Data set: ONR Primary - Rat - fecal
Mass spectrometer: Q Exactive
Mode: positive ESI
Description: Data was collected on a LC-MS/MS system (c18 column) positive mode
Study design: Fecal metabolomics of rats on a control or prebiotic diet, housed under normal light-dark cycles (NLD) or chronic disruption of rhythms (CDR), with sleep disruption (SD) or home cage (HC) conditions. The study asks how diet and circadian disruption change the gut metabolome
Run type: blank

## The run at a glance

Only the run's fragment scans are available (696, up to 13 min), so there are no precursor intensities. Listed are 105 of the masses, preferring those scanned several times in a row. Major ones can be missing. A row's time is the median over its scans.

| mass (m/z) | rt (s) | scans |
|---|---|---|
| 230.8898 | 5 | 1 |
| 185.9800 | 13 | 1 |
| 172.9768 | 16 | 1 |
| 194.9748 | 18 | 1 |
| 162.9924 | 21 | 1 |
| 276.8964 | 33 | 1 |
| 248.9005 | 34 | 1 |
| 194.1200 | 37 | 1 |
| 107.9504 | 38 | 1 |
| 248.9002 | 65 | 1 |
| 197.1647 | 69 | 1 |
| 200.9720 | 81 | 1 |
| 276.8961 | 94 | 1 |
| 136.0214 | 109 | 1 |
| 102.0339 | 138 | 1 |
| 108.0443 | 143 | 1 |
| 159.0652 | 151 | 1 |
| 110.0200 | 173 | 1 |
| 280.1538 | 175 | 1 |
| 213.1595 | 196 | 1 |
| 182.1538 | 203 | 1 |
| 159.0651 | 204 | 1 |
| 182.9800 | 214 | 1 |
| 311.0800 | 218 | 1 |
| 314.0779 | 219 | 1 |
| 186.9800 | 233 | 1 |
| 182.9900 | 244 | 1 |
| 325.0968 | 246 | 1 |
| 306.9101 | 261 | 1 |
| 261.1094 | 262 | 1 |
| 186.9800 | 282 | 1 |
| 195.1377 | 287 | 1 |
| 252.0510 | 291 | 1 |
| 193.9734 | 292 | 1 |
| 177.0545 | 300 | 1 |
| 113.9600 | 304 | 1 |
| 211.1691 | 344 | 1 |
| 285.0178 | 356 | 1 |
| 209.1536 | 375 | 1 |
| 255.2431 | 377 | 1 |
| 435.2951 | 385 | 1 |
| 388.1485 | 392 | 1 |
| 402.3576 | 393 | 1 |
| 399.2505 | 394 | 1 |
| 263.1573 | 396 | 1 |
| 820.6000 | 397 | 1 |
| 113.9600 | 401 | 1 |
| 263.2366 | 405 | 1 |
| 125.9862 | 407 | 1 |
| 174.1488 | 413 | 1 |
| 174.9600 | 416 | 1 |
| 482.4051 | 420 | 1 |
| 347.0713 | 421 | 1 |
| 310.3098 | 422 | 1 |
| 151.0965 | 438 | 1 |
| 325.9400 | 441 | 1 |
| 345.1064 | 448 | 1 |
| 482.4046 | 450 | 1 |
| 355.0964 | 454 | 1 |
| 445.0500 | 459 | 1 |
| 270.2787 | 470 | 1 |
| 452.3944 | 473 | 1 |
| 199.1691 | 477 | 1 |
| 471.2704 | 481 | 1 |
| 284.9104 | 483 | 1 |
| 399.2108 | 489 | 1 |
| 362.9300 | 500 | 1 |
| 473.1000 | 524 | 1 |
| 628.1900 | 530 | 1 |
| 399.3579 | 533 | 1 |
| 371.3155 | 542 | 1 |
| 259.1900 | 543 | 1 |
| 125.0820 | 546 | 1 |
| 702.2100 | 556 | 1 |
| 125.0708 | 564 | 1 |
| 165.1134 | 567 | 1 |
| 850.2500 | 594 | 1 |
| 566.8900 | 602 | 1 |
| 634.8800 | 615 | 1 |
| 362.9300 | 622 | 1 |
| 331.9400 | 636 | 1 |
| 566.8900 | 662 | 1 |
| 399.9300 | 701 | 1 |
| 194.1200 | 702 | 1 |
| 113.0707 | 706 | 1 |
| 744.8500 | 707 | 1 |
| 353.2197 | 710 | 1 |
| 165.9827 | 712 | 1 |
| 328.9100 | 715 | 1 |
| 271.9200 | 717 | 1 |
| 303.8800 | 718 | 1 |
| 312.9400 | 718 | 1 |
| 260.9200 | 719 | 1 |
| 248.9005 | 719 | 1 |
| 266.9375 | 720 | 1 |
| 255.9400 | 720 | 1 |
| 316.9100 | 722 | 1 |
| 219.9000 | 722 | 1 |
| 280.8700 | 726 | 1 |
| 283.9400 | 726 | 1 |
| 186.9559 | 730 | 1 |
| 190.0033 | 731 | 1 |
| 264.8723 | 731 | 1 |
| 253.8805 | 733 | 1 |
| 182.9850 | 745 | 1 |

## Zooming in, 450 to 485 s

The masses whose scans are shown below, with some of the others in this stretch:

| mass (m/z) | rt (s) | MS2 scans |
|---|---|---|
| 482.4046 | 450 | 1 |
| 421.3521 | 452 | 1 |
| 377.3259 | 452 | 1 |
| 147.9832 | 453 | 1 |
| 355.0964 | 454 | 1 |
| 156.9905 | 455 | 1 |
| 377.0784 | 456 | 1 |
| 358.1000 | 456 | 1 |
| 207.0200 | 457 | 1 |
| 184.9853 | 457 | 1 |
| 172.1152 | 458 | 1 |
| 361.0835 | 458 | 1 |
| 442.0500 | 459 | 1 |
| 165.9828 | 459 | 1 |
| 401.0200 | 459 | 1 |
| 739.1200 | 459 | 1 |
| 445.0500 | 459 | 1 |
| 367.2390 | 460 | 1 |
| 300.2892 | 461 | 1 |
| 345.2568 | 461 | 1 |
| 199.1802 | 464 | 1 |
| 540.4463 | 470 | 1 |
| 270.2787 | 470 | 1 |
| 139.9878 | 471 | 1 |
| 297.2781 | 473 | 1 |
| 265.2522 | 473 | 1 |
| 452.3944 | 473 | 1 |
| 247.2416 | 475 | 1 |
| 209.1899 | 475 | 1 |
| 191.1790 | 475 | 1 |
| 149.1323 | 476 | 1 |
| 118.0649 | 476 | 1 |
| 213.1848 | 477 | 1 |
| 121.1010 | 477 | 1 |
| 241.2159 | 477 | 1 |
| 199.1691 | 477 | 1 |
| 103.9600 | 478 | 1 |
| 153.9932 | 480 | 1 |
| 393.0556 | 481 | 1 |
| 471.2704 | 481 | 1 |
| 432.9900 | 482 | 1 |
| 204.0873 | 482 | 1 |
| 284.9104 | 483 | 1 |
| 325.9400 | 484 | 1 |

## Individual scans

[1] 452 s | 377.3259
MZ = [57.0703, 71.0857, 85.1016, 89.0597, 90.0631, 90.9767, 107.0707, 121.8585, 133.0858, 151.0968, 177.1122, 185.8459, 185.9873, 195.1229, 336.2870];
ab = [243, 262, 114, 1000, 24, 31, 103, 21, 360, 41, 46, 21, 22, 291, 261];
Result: Tentatively 2-[2-[2-(2-tridecoxyethoxy)ethoxy]ethoxy]ethanol, CCCCCCCCCCCCCOCCOCCOCCOCCO or a related isomer (C21H44O5, [M+H]+). (p = 0.52).
Assigned peaks: 195.1229 = C8H19O5+; 151.0968 = C6H15O4+; 107.0707 = C4H11O3+; 85.1016 = C6H13+; 71.0857 = C5H11+; 57.0703 = C4H9+
Possible structures for C21H44O5 [M+H]+ (probability): 2-[2-[2-(2-tridecoxyethoxy)ethoxy]ethoxy]ethanol, CCCCCCCCCCCCCOCCOCCOCCOCCO: 44%; none of these: 56%

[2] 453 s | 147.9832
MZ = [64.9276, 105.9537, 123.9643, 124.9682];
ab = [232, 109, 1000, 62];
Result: Likely inorganic or metal-containing ion. (p = 0.80)

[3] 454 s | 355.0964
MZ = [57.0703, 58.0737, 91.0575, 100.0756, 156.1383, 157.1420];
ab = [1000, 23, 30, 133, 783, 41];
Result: Candidate ion formulas, none certain: C15H19N2O6S+, score 0.16; C17H21Cl2N2O2+, score 0.08.

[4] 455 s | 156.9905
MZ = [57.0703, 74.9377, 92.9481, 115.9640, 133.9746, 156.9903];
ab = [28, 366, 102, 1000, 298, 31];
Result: Likely inorganic or metal-containing ion. (p = 0.80)

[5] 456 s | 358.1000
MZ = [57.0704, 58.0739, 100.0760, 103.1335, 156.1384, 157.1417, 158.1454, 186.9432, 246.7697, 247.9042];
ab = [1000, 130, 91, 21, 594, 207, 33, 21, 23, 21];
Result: Unknown.

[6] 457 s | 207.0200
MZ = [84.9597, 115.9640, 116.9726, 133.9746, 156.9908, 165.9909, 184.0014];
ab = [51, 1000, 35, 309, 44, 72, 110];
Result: Likely inorganic or metal-containing ion. A better scan would help confirm this. (p = 0.78)

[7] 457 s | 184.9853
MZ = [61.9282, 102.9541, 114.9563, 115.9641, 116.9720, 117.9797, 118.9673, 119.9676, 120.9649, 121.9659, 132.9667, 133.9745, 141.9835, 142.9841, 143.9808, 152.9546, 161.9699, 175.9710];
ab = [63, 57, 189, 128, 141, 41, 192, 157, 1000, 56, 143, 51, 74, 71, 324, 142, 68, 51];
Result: Likely inorganic or metal-containing ion. (p = 0.80)

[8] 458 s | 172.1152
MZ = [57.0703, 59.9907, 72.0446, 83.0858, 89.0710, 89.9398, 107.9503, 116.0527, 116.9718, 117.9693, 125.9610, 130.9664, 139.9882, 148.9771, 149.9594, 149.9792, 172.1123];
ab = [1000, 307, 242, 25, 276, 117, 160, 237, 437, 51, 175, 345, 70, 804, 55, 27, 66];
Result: Best ion formula, uncertain: C9H18NS+. This spectrum alone may not be enough to confirm it. Some main peaks are unassigned, so the spectrum may be mixed.

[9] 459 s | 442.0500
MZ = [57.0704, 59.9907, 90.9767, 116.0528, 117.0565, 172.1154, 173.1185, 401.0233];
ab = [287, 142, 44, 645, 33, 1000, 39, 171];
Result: Candidate ion formulas, none certain: C13H21N3O8PS2+, score 0.16.

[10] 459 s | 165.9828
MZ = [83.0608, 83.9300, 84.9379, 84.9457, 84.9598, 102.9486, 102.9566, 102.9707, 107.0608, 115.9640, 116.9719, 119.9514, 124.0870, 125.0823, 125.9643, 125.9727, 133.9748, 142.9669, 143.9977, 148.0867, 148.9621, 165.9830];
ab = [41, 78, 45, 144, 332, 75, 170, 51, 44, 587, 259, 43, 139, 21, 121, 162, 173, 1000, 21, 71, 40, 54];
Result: Likely inorganic or metal-containing ion. (p = 0.80)

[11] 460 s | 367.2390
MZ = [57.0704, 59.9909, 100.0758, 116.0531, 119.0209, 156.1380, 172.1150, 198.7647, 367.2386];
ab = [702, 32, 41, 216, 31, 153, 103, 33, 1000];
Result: Not annotated.

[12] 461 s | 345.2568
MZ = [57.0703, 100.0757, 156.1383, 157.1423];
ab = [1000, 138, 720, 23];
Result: Candidate ion formulas, none certain: C18H37N2O2S+, score 0.11.

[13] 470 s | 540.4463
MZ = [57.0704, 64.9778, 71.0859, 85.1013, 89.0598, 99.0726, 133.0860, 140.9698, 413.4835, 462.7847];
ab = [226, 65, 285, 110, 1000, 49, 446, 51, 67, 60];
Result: Tentatively CCCCCCCCCCCCCCOCCOCCOCCOCCOCCOCCOCCO or a related isomer (C28H58O8, [M+NH4]+). (p = 0.61).
Assigned peaks: 85.1013 = C6H13+; 71.0859 = C5H11+; 57.0704 = C4H9+

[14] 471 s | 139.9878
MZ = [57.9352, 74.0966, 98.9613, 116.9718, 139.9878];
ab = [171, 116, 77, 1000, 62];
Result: Likely inorganic or metal-containing ion. A better scan would help confirm this. (p = 0.78)

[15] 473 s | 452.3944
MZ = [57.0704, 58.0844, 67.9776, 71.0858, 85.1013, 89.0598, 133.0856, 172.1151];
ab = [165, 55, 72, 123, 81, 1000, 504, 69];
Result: Tentatively CCCCCCCCCCCCCCOCCOCCOCCOCCOCCO or a related isomer (C24H50O6, [M+NH4]+). (p = 0.52). Likely class: Organooxygen compounds.
Assigned peaks: 85.1013 = C6H13+; 71.0858 = C5H11+; 57.0704 = C4H9+

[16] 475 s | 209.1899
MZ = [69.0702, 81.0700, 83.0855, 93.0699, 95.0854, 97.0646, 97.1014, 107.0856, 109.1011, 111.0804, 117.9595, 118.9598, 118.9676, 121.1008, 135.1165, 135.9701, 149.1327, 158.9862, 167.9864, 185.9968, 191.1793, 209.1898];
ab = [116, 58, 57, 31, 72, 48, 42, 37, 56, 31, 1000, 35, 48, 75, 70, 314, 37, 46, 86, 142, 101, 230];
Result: The ion is C14H25O+. Some main peaks are unassigned, so the spectrum may be mixed.

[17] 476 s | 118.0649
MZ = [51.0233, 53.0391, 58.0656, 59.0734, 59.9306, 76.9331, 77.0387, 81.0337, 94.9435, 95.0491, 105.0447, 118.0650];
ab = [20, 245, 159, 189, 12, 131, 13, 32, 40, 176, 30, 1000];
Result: The ion is C8H8N+.

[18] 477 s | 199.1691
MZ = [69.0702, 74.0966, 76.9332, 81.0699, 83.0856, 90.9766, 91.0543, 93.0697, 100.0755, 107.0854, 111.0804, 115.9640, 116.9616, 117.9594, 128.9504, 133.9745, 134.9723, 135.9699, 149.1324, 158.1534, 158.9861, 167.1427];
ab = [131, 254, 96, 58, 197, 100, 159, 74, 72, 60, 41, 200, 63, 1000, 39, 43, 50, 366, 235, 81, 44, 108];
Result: Ion C12H23O2+, likely [M+H]+ of C12H22O2; structure open. Some main peaks are unassigned, so the spectrum may be mixed.

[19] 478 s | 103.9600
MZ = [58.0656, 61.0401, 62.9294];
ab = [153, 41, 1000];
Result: Likely inorganic or metal-containing ion. A better scan would help confirm this. (p = 0.78)

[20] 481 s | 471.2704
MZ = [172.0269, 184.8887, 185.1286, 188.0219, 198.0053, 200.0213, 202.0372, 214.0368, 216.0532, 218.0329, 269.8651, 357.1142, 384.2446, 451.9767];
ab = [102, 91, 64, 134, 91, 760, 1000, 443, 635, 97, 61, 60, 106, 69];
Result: Candidate ion formulas, none certain: C23H39N2O8+, score 0.10.

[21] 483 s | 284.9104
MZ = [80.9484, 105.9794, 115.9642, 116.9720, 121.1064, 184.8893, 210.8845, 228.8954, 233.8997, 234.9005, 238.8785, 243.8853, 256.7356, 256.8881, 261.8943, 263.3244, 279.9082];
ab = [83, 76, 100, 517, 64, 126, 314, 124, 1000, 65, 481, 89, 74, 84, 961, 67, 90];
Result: Likely inorganic or metal-containing ion. (p = 0.80)

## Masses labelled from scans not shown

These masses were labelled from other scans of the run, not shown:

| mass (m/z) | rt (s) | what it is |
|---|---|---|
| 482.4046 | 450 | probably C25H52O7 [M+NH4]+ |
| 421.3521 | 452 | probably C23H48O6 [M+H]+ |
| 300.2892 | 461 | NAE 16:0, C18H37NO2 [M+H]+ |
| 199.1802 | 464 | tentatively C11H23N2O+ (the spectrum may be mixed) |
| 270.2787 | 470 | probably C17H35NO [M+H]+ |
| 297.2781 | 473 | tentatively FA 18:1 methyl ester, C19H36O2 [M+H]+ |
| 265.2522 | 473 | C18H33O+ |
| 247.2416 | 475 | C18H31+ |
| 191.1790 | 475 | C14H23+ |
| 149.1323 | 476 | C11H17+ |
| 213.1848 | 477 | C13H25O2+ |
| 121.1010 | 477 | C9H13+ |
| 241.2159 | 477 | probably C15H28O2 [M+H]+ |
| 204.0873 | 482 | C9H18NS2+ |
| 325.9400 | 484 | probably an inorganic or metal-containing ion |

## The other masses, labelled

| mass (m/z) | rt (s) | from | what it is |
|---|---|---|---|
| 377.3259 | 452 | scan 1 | tentatively 2-[2-[2-(2-tridecoxyethoxy)ethoxy]ethoxy]ethanol or an isomer, C21H44O5 [M+H]+, usually a lab contaminant |
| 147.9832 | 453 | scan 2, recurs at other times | probably an inorganic or metal-containing ion (perhaps background, or a peak's tail) |
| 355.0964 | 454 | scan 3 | unlabelled |
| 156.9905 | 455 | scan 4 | probably an inorganic or metal-containing ion |
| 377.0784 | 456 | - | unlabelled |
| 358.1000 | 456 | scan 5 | unlabelled |
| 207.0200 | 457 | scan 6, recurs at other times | probably an inorganic or metal-containing ion (perhaps background, or a peak's tail) |
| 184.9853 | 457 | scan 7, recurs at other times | probably an inorganic or metal-containing ion (perhaps background, or a peak's tail) |
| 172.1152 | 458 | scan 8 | tentatively C9H18NS+ (the spectrum may be mixed) |
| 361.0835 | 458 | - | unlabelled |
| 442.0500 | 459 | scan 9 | unlabelled |
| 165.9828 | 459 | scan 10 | probably an inorganic or metal-containing ion |
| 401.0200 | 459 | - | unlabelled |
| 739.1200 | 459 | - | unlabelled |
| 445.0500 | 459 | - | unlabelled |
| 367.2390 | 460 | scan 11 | unlabelled |
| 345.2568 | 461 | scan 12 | unlabelled |
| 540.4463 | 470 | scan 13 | tentatively CCCCCCCCCCCCCCOCCOCCOCCOCCOCCOCCOCCO or an isomer, C28H58O8 [M+NH4]+, usually a lab contaminant |
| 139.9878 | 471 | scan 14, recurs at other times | probably an inorganic or metal-containing ion (perhaps background, or a peak's tail) |
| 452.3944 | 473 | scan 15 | tentatively CCCCCCCCCCCCCCOCCOCCOCCOCCOCCO or an isomer, C24H50O6 [M+NH4]+, usually a lab contaminant |
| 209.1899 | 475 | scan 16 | probably C14H25O+ (the spectrum may be mixed) |
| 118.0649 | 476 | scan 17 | probably C8H8N+ |
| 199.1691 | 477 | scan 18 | probably C12H22O2 [M+H]+ (the spectrum may be mixed) |
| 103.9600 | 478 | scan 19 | probably an inorganic or metal-containing ion |
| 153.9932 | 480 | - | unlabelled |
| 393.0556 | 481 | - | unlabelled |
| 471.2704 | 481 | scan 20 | unlabelled |
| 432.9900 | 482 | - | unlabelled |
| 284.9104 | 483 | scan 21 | probably an inorganic or metal-containing ion |